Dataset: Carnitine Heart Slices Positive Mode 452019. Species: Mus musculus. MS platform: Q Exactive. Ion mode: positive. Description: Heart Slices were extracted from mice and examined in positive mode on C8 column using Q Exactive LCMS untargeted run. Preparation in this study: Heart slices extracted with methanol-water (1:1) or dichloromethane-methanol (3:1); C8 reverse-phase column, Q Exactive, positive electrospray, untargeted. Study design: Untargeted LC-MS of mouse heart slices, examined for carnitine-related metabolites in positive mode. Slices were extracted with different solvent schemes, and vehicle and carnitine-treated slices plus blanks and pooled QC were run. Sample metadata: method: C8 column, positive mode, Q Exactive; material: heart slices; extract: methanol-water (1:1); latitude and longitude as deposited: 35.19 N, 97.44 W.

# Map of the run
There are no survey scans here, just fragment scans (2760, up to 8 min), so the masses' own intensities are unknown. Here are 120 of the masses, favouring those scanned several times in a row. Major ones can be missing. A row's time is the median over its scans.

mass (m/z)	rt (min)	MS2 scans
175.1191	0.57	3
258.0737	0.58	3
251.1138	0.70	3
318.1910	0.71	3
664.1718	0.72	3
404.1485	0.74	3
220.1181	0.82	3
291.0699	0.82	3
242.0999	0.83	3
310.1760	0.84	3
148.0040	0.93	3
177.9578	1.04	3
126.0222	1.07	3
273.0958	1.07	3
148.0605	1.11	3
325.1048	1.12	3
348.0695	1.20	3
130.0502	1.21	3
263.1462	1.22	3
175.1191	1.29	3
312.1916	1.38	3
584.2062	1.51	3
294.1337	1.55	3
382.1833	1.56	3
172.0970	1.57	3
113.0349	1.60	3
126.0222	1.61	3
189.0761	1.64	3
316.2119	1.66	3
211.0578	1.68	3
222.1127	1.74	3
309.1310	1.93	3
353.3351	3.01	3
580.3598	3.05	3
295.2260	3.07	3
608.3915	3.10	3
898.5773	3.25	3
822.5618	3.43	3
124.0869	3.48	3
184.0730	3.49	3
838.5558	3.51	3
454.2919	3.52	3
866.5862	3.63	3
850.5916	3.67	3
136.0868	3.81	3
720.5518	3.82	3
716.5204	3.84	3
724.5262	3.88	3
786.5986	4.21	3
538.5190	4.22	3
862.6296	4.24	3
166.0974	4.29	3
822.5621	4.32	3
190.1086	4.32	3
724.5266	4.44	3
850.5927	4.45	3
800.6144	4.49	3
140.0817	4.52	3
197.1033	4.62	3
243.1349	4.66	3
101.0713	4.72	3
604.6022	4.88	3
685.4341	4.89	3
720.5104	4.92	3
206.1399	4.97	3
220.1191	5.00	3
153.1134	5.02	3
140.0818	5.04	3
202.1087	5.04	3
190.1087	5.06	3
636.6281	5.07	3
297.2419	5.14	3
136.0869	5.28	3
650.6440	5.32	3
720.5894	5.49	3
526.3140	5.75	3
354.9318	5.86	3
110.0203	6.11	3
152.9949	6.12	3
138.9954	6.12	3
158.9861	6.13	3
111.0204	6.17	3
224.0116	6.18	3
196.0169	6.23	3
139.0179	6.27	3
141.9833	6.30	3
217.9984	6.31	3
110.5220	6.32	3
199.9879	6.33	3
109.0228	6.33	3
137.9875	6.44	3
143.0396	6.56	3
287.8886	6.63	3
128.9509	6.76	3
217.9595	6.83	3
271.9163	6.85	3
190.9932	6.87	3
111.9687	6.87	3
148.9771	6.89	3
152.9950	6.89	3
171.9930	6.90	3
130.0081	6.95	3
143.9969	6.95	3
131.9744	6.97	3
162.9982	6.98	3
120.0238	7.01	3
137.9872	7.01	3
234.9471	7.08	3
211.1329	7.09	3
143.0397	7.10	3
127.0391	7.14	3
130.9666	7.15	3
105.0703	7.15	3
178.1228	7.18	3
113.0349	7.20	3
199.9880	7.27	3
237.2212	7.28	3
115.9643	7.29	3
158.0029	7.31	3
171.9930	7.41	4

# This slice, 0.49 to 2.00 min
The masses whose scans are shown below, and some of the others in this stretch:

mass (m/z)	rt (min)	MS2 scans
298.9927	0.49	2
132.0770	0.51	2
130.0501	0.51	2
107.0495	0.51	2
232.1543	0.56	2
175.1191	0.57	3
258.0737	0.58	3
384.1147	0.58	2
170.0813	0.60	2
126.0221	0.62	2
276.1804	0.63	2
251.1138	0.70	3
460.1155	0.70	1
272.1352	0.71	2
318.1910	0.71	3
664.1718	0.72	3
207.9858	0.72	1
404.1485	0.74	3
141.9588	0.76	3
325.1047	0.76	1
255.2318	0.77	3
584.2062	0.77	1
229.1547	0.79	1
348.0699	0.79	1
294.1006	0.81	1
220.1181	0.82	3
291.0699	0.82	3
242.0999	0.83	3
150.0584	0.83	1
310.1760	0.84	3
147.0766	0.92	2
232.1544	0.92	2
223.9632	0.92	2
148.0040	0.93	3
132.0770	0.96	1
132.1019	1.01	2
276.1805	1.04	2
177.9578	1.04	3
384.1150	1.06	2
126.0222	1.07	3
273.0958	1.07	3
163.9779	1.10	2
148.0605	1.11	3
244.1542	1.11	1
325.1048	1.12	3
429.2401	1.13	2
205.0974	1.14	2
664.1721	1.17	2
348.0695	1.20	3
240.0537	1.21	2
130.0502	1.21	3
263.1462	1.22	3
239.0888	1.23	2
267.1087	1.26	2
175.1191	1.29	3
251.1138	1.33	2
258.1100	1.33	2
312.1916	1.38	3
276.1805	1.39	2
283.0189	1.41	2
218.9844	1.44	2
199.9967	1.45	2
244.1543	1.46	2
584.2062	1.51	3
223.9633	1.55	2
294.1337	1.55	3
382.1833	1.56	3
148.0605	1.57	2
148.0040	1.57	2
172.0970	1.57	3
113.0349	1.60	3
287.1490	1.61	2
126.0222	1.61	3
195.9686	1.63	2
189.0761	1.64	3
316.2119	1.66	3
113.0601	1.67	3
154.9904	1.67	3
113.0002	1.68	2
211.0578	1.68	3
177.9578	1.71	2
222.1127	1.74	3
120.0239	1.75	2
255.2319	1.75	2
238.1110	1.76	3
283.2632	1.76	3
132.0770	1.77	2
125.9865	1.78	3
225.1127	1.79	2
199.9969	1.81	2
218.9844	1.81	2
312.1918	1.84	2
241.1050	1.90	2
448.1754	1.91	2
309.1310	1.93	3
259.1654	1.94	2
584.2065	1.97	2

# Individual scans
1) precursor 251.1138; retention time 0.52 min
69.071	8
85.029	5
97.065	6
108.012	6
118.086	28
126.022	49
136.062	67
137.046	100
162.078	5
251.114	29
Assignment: Ion formula probably C11H15N4O3+. The call may need more than this one scan. Estimated probability 0.61.
Peaks:
69.071 C5H9+
85.029 C4H5O2+
97.065 C6H9O+
118.086 C5H12NO2+
137.046 C5H5N4O+
251.114 precursor

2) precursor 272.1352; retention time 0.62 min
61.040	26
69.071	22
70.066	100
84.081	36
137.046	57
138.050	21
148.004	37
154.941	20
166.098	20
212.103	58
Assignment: Fragments with one fitting formula: 166.098 C8H12N3O+, 70.066 C4H8N+, 69.071 C5H9+. Often a marker: 70.066 (proline immonium); isomers are possible.

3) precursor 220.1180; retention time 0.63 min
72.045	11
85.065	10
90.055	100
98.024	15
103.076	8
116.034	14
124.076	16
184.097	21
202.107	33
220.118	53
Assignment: Putatively pantothenic acid (C9H17NO5, [M+H]+): CC(C)(CO)C(O)C(=O)NCCC(=O)O.
Peaks:
72.045 C3H6NO+
85.065 C5H9O+
90.055 C3H8NO2+
98.024 C4H4NO2+
103.076 C5H11O2+
116.034 C4H6NO3+
124.076 C7H10NO+
184.097 C9H14NO3+ (2 H2O lost)
202.107 C9H16NO4+ (H2O lost)
220.118 precursor

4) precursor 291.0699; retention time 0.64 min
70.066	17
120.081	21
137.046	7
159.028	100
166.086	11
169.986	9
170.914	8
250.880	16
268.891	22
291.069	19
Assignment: [M+Na]+ of C10H12N4O5, probably Inosine, O=c1nc[nH]c2c1ncn2C1OC(CO)C(O)C1O. Estimated probability 0.80.
Peaks:
70.066 C4H8N+
120.081 C8H10N+
159.028 C5H4N4NaO+
166.086 C9H12NO2+
291.069 precursor
Possible structures for C10H12N4O5 [M+Na]+ (probability):
Inosine, O=c1nc[nH]c2c1ncn2C1OC(CO)C(O)C1O (0.80)
not listed (0.20)

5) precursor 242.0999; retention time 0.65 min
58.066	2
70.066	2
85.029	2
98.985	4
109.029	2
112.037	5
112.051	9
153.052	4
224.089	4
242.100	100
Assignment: Appears at about the same time as scan 3, and together they fit one molecule, C9H17NO5, as [M+H]+ there and [M+Na]+ here. [M+Na]+ of C9H17NO5, probably pantothenic acid, CC(C)(CO)C(O)C(=O)NCCC(=O)O. Another ion of the same compound would help confirm this. Estimated probability 0.81.
Peaks:
58.066 C3H8N+
70.066 C4H8N+
85.029 C4H5O2+
109.029 C6H5O2+
112.037 C3H7NNaO2+
153.052 C6H10NaO3+ (C3H7NO2 lost)
224.089 C9H15NNaO4+ (H2O lost)
242.100 precursor

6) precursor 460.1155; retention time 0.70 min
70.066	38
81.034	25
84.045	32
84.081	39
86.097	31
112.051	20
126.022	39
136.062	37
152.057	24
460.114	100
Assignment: Fragments with one fitting formula: 112.051 C4H6N3O+, 86.097 C5H12N+, 84.081 C5H10N+, 84.045 C4H6NO+, 81.034 C5H5O+, 70.066 C4H8N+. Often a marker: 84.081 (lysine or pipecolate immonium), 84.045 (glutamate or glutamine fragment), 70.066 (proline immonium); isomers are possible.

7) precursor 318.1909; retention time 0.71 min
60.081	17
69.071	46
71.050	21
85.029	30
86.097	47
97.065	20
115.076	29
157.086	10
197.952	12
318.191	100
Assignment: Lipid: CAR 8:1;O2 (C15H27NO6, [M+H]+).
Peaks:
60.081 C3H10N+
69.071 C5H9+
71.050 C4H7O+
85.029 C4H5O2+
86.097 C5H12N+
97.065 C6H9O+
115.076 C6H11O2+
157.086 C8H13O3+
318.191 precursor

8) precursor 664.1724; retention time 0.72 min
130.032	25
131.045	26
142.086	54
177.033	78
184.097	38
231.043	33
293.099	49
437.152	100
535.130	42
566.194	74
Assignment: Neutral losses: C5H7NO3 to 535.130.

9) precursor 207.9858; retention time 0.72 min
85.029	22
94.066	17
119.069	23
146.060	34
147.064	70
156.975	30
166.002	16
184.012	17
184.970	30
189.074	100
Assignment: Likely inorganic or metal-containing ion. A better scan would help confirm this. Estimated probability 0.75.

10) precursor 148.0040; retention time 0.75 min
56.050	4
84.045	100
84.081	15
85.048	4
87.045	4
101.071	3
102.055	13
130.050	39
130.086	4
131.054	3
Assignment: Ion formula probably C2H7NNaO3S+. The call may need more than this one scan. Some main peaks are unassigned, so the spectrum may be mixed.

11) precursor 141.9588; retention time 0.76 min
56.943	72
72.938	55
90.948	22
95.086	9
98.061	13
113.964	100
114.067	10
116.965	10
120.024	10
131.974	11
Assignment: Reads as iron adduct ion (FeC3H4NO2+). Estimated probability 0.97.

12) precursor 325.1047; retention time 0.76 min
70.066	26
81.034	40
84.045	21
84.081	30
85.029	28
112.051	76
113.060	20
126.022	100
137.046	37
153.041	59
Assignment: Fragments with one fitting formula: 113.060 C6H9O2+, 85.029 C4H5O2+, 84.081 C5H10N+, 84.045 C4H6NO+, 81.034 C5H5O+, 70.066 C4H8N+. Often a marker: 84.081 (lysine or pipecolate immonium), 84.045 (glutamate or glutamine fragment), 70.066 (proline immonium); isomers are possible.

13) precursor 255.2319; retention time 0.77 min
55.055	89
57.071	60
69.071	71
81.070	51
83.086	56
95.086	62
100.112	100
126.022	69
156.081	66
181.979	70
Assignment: Fragments with one fitting formula: 95.086 C7H11+, 83.086 C6H11+, 81.070 C6H9+, 69.071 C5H9+, 57.071 C4H9+, 55.055 C4H7+.

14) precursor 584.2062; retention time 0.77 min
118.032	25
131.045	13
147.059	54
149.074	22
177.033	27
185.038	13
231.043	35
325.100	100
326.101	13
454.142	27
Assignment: Ion C21H38N5O10S2+, likely [M+H]+ of C21H37N5O10S2; structure open. Estimated probability 0.92.
Peaks:
118.032 C4H8NOS+
131.045 C4H7N2O3+
147.059 C5H11N2OS+
149.074 C5H13N2OS+
Possible structures for C21H37N5O10S2 [M+H]+ (probability):
CC(C)(CO)C(O)C(=O)NCCC(=O)NCCSSCC(NC(=O)CCC(N)C(=O)O)C(=O)NCC(=O)O (in silico) (0.23)
not listed (0.77)

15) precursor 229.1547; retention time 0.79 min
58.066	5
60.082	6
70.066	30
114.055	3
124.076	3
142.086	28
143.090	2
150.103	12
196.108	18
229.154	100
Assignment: The ion is C11H21N2O3+. Estimated probability 0.99.
Peaks:
58.066 C3H8N+
60.082 C3H10N+
70.066 C4H8N+
114.055 C5H8NO2+
124.076 C7H10NO+
142.086 C7H12NO2+ (C4H9NO lost)
229.154 precursor

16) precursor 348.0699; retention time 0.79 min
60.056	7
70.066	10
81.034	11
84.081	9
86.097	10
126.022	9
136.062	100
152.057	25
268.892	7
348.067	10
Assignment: Tentatively adenosine 5'-monophosphate, Nc1ncnc2c1ncn2C1OC(COP(=O)(O)O)C(O)C1O (C10H14N5O7P, [M+H]+). Estimated probability 0.62. Likely class: Purine nucleotides.
Peaks:
70.066 C4H8N+
81.034 C5H5O+
84.081 C5H10N+
86.097 C5H12N+
Possible structures for C10H14N5O7P [M+H]+ (probability):
adenosine 5'-monophosphate, Nc1ncnc2c1ncn2C1OC(COP(=O)(O)O)C(O)C1O (0.62)
2'-Adenylic acid, Nc1ncnc2c1ncn2C1OC(CO)C(O)C1OP(=O)(O)O (0.06)
3'-AMP, Nc1ncnc2c1ncn2C1OC(CO)C(OP(=O)(O)O)C1O (0.05)
not listed (0.27)

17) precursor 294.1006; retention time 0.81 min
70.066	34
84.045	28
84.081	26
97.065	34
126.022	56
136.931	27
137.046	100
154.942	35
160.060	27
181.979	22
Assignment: Fragments with one fitting formula: 84.081 C5H10N+, 84.045 C4H6NO+, 70.066 C4H8N+. Often a marker: 84.081 (lysine or pipecolate immonium), 84.045 (glutamate or glutamine fragment), 70.066 (proline immonium); isomers are possible.

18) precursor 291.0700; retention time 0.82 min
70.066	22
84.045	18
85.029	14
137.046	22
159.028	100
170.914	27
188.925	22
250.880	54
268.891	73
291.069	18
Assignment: [M+Na]+ of C10H12N4O5, probably Inosine, O=c1nc[nH]c2c1ncn2C1OC(CO)C(O)C1O. Estimated probability 0.79.
Peaks:
70.066 C4H8N+
84.045 C4H6NO+
85.029 C4H5O2+
159.028 C5H4N4NaO+
291.069 precursor
Possible structures for C10H12N4O5 [M+Na]+ (probability):
Inosine, O=c1nc[nH]c2c1ncn2C1OC(CO)C(O)C1O (0.79)
not listed (0.21)

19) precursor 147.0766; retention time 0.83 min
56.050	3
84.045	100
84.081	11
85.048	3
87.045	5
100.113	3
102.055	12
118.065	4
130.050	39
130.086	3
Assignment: [M+H]+, C5H10N2O3, N=C(O)CCC(N)C(=O)O, Glutamine [level 2].
Peaks:
56.050 C3H6N+ (C2H5NO3 lost)
84.045 C4H6NO+ (CH5NO2 lost)
102.055 C4H8NO2+ (CH3NO lost)
130.050 C5H8NO3+ (NH3 lost)

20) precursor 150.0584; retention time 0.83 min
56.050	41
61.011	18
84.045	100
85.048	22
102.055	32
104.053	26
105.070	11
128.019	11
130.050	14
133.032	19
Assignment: The ion is C5H12NO2S+. Estimated probability 1.00.
Peaks:
56.050 C3H6N+ (C2H6O2S lost)
61.011 C2H5S+ (C3H7NO2 lost)
84.045 C4H6NO+
102.055 C4H8NO2+ (CH4S lost)
104.053 C4H10NS+ (CH2O2 lost)
133.032 C5H9O2S+ (NH3 lost)

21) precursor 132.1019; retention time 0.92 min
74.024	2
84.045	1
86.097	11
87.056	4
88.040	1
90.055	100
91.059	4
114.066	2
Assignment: Ion C6H14NO2+, likely [M+H]+ of C6H13NO2; structure open. Estimated probability 0.99. Likely class: Carboxylic acids and derivatives.
Peaks:
86.097 C5H12N+ (CH2O2 lost)
90.055 C3H8NO2+ (C3H6 lost)
Possible structures for C6H13NO2 [M+H]+ (probability):
2-(propan-2-ylamino)propanoic acid, CC(C)NC(C)C(=O)O (0.06)
Leucine, CC(C)CC(N)C(=O)O (0.05)
not listed (0.89)

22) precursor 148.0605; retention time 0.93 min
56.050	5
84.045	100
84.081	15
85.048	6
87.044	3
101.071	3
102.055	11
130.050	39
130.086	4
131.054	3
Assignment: [M+H]+, C5H9NO4, C(N)(CCC(=O)O)C(=O)O, glutamic acid [level 2].
Peaks:
56.050 C3H6N+ (C2H4O4 lost)
84.045 C4H6NO+ (CH2O2 + H2O lost)
102.055 C4H8NO2+ (CH2O2 lost)
130.050 C5H8NO3+ (H2O lost)

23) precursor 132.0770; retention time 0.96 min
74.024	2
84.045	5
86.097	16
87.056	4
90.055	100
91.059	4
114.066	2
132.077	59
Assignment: The ion is C4H10N3O2+. Estimated probability 1.00. Likely class: Carboxylic acids and derivatives. May be an in-source fragment.
Peaks:
90.055 C3H8NO2+ (CH2N2 lost)
132.077 precursor

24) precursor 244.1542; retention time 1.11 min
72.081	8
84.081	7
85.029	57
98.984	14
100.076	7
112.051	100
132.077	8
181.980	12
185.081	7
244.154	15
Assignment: [M+H]+ of CAR 5:1, C12H21NO4 (rule-based lipid annotation).
Peaks:
72.081 C4H10N+
84.081 C5H10N+
85.029 C4H5O2+
100.076 C5H10NO+
185.081 C9H13O4+ (C3H9N lost)
244.154 precursor

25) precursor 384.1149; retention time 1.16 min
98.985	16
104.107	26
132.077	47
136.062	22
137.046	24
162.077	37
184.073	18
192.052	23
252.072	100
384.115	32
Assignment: Best structure, with high confidence: S-N6-succinyladenosine, O=C(O)CC(Nc1ncnc2c1ncn2C1OC(CO)C(O)C1O)C(=O)O (C14H17N5O8, [M+H]+). Estimated probability 0.92.
Peaks:
132.077 C4H10N3O2+
136.062 C5H6N5+ protonated adenine
384.115 precursor
Possible structures for C14H17N5O8 [M+H]+ (probability):
S-N6-succinyladenosine, O=C(O)CC(Nc1ncnc2c1ncn2C1OC(CO)C(O)C1O)C(=O)O (0.92)
not listed (0.08)

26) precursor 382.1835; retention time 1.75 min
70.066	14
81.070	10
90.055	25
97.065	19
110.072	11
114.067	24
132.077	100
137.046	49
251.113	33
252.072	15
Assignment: Fragments with one fitting formula: 97.065 C6H9O+, 90.055 C3H8NO2+, 81.070 C6H9+, 70.066 C4H8N+.

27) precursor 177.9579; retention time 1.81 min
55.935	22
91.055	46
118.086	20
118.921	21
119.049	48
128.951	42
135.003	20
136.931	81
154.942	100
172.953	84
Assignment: Likely metal adduct ion. Estimated probability 0.58.

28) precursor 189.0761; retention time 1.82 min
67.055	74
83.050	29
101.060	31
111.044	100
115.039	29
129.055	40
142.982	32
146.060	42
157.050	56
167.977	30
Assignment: Neutral losses: CH4O to 157.050, C2H4O2 to 129.055. Fragments with one fitting formula: 115.039 C5H7O3+, 101.060 C5H9O2+, 83.050 C5H7O+, 67.055 C5H7+.

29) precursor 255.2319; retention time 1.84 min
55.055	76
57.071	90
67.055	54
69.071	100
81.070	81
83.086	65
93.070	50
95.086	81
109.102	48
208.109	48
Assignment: Fragments with one fitting formula: 109.102 C8H13+, 95.086 C7H11+, 83.086 C6H11+, 81.070 C6H9+, 69.071 C5H9+, 67.055 C5H7+, 57.071 C4H9+, 55.055 C4H7+.

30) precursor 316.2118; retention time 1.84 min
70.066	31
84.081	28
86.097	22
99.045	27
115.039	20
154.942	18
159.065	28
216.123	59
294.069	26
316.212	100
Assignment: Ion C16H30NO5+, likely [M+H]+ of C16H29NO5; structure open. Estimated probability 0.82.
Peaks:
70.066 C4H8N+
84.081 C5H10N+
86.097 C5H12N+
99.045 C5H7O2+
115.039 C5H7O3+
159.065 C7H11O4+
216.123 C10H18NO4+
316.212 precursor
Possible structures for C16H29NO5 [M+H]+ (probability):
COC(=O)CCC(=O)OCCN1C(C)(C)CC(O)CC1(C)C (0.48)
C=C(CC(=O)OC)OOCCN1C(C)(C)CC(O)CC1(C)C (0.12)
not listed (0.40)

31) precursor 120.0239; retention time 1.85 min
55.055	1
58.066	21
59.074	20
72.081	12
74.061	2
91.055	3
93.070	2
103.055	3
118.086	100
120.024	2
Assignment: No annotation.

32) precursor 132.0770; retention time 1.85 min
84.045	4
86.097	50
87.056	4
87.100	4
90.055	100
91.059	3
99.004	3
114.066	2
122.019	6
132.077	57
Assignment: [M+H]+ of C4H9N3O2, probably Creatine, CN(CC(=O)O)C(=N)N. Estimated probability 0.87. Likely class: Carboxylic acids and derivatives.
Peaks:
87.056 C3H7N2O+ (CH3NO lost)
90.055 C3H8NO2+ (CH2N2 lost)
132.077 precursor
Possible structures for C4H9N3O2 [M+H]+ (probability):
Creatine, CN(CC(=O)O)C(=N)N (0.87)
not listed (0.13)

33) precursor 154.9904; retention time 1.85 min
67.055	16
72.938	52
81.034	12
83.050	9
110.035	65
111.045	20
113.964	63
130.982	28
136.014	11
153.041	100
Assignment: Reads as iron adduct ion (FeC4H7N2O+). Estimated probability 0.94.

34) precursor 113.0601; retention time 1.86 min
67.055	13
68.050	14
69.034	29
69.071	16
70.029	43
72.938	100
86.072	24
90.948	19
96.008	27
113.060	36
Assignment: Ion formula probably C6H9O2+. May be an in-source fragment.

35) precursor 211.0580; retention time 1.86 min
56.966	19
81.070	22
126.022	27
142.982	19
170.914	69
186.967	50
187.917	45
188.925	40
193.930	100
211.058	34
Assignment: Fragments with one fitting formula: 81.070 C6H9+.

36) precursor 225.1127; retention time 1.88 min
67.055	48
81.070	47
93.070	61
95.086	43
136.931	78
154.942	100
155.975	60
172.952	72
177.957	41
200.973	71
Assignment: Neutral losses: C5H8O4 to 93.070. Fragments with one fitting formula: 95.086 C7H11+, 93.070 C7H9+, 81.070 C6H9+, 67.055 C5H7+.

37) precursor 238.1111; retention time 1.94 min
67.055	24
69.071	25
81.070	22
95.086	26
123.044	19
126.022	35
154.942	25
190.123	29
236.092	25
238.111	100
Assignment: Fragments with one fitting formula: 95.086 C7H11+, 81.070 C6H9+, 69.071 C5H9+, 67.055 C5H7+.

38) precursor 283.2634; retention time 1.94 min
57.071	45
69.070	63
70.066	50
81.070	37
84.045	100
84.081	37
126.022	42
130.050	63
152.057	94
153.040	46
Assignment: Fragments with one fitting formula: 81.070 C6H9+, 70.066 C4H8N+, 69.070 C5H9+, 57.071 C4H9+. Often a marker: 70.066 (proline immonium); isomers are possible.

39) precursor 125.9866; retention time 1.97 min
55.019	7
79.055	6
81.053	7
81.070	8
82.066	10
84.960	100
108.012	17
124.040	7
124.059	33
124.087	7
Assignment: No annotation.

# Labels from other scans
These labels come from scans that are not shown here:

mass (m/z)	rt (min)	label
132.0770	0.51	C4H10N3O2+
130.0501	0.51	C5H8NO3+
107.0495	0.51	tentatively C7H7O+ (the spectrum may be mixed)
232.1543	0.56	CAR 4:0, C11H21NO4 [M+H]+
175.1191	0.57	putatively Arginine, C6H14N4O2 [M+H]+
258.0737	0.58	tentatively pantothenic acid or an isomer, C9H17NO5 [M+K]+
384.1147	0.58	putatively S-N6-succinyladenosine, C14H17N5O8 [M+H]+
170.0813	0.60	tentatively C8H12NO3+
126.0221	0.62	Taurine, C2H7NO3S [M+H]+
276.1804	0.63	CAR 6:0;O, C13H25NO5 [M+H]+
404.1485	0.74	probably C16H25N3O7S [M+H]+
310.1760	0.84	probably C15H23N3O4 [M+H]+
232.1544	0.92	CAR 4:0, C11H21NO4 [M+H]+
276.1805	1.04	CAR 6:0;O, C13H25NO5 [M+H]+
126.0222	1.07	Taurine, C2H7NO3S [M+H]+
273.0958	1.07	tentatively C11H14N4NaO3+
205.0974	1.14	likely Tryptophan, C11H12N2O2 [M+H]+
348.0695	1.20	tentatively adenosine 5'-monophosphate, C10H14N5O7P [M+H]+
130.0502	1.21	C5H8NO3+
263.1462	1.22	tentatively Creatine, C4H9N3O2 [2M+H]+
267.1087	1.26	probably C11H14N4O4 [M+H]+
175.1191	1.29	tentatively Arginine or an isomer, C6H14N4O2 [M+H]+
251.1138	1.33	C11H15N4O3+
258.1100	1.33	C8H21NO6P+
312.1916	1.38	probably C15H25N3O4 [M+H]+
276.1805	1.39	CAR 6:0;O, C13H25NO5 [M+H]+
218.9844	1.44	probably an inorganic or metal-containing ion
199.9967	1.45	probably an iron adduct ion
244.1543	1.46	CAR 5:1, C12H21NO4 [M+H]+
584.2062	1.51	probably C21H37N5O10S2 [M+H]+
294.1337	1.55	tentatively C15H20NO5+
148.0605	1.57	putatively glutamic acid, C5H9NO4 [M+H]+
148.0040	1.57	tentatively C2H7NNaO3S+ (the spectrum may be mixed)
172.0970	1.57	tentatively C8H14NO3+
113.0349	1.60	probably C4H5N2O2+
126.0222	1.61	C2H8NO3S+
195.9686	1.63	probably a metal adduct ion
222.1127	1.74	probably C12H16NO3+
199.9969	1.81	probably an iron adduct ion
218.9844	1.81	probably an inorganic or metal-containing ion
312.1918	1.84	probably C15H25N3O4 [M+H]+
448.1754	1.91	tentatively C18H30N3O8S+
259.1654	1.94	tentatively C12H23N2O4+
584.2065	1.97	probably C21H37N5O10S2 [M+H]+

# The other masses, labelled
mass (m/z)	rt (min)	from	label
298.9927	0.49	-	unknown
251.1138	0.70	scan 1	tentatively C11H15N4O3+
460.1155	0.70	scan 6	unknown
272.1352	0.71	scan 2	unknown
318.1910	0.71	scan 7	CAR 8:1;O2, C15H27NO6 [M+H]+
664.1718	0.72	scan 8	unknown
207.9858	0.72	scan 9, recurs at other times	probably an inorganic or metal-containing ion (perhaps background, or a peak's tail)
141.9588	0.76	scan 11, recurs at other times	probably an iron adduct ion (perhaps background, or a peak's tail)
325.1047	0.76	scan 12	unknown
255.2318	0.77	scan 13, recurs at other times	unknown (perhaps background, or a peak's tail)
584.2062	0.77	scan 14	probably C21H37N5O10S2 [M+H]+
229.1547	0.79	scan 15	C11H21N2O3+
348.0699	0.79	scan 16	tentatively adenosine 5'-monophosphate, C10H14N5O7P [M+H]+
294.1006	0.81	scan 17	unknown
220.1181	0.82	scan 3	putatively pantothenic acid, C9H17NO5 [M+H]+
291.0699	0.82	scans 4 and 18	likely Inosine, C10H12N4O5 [M+Na]+
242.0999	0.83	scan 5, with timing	probably [M+Na]+ of the molecule that gives 220.1181 (putatively pantothenic acid)
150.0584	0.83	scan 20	C5H12NO2S+
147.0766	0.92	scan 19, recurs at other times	putatively Glutamine, C5H10N2O3 [M+H]+ (perhaps background, or a peak's tail)
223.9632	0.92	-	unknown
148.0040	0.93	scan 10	tentatively C2H7NNaO3S+ (the spectrum may be mixed)
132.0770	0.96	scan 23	C4H10N3O2+
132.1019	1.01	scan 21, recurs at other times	probably C6H13NO2 [M+H]+ (perhaps background, or a peak's tail)
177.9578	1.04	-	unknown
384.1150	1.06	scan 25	S-N6-succinyladenosine, C14H17N5O8 [M+H]+
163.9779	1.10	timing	probably [M+K]+ of the molecule that gives 126.0222 (Taurine)
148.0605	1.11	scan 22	putatively glutamic acid, C5H9NO4 [M+H]+
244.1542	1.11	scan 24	CAR 5:1, C12H21NO4 [M+H]+
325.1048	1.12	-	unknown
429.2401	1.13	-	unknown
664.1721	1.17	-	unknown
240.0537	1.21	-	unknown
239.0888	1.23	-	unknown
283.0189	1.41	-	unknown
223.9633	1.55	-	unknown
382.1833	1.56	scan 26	unknown
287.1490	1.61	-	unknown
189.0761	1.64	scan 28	unknown
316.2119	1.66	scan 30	probably C16H29NO5 [M+H]+
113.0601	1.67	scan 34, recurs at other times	tentatively C6H9O2+ (perhaps background, or a peak's tail)
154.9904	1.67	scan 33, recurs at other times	probably an iron adduct ion (perhaps background, or a peak's tail)
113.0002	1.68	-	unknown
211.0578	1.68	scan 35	unknown
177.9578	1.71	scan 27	probably a metal adduct ion
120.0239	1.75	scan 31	unknown
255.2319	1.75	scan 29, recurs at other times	unknown (perhaps background, or a peak's tail)
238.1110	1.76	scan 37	unknown
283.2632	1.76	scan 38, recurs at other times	unknown (perhaps background, or a peak's tail)
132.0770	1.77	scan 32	likely Creatine, C4H9N3O2 [M+H]+
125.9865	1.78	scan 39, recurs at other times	unknown (perhaps background, or a peak's tail)
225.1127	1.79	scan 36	unknown
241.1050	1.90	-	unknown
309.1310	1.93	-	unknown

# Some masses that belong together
- At 0.82 min, 2 masses probably come from one molecule, putatively pantothenic acid (C9H17NO5): 220.1181 [M+H]+ and 242.0999 [M+Na]+.
- At 1.07 min, 2 masses probably come from one molecule, Taurine (C2H7NO3S): 126.0222 [M+H]+ and 163.9779 [M+K]+.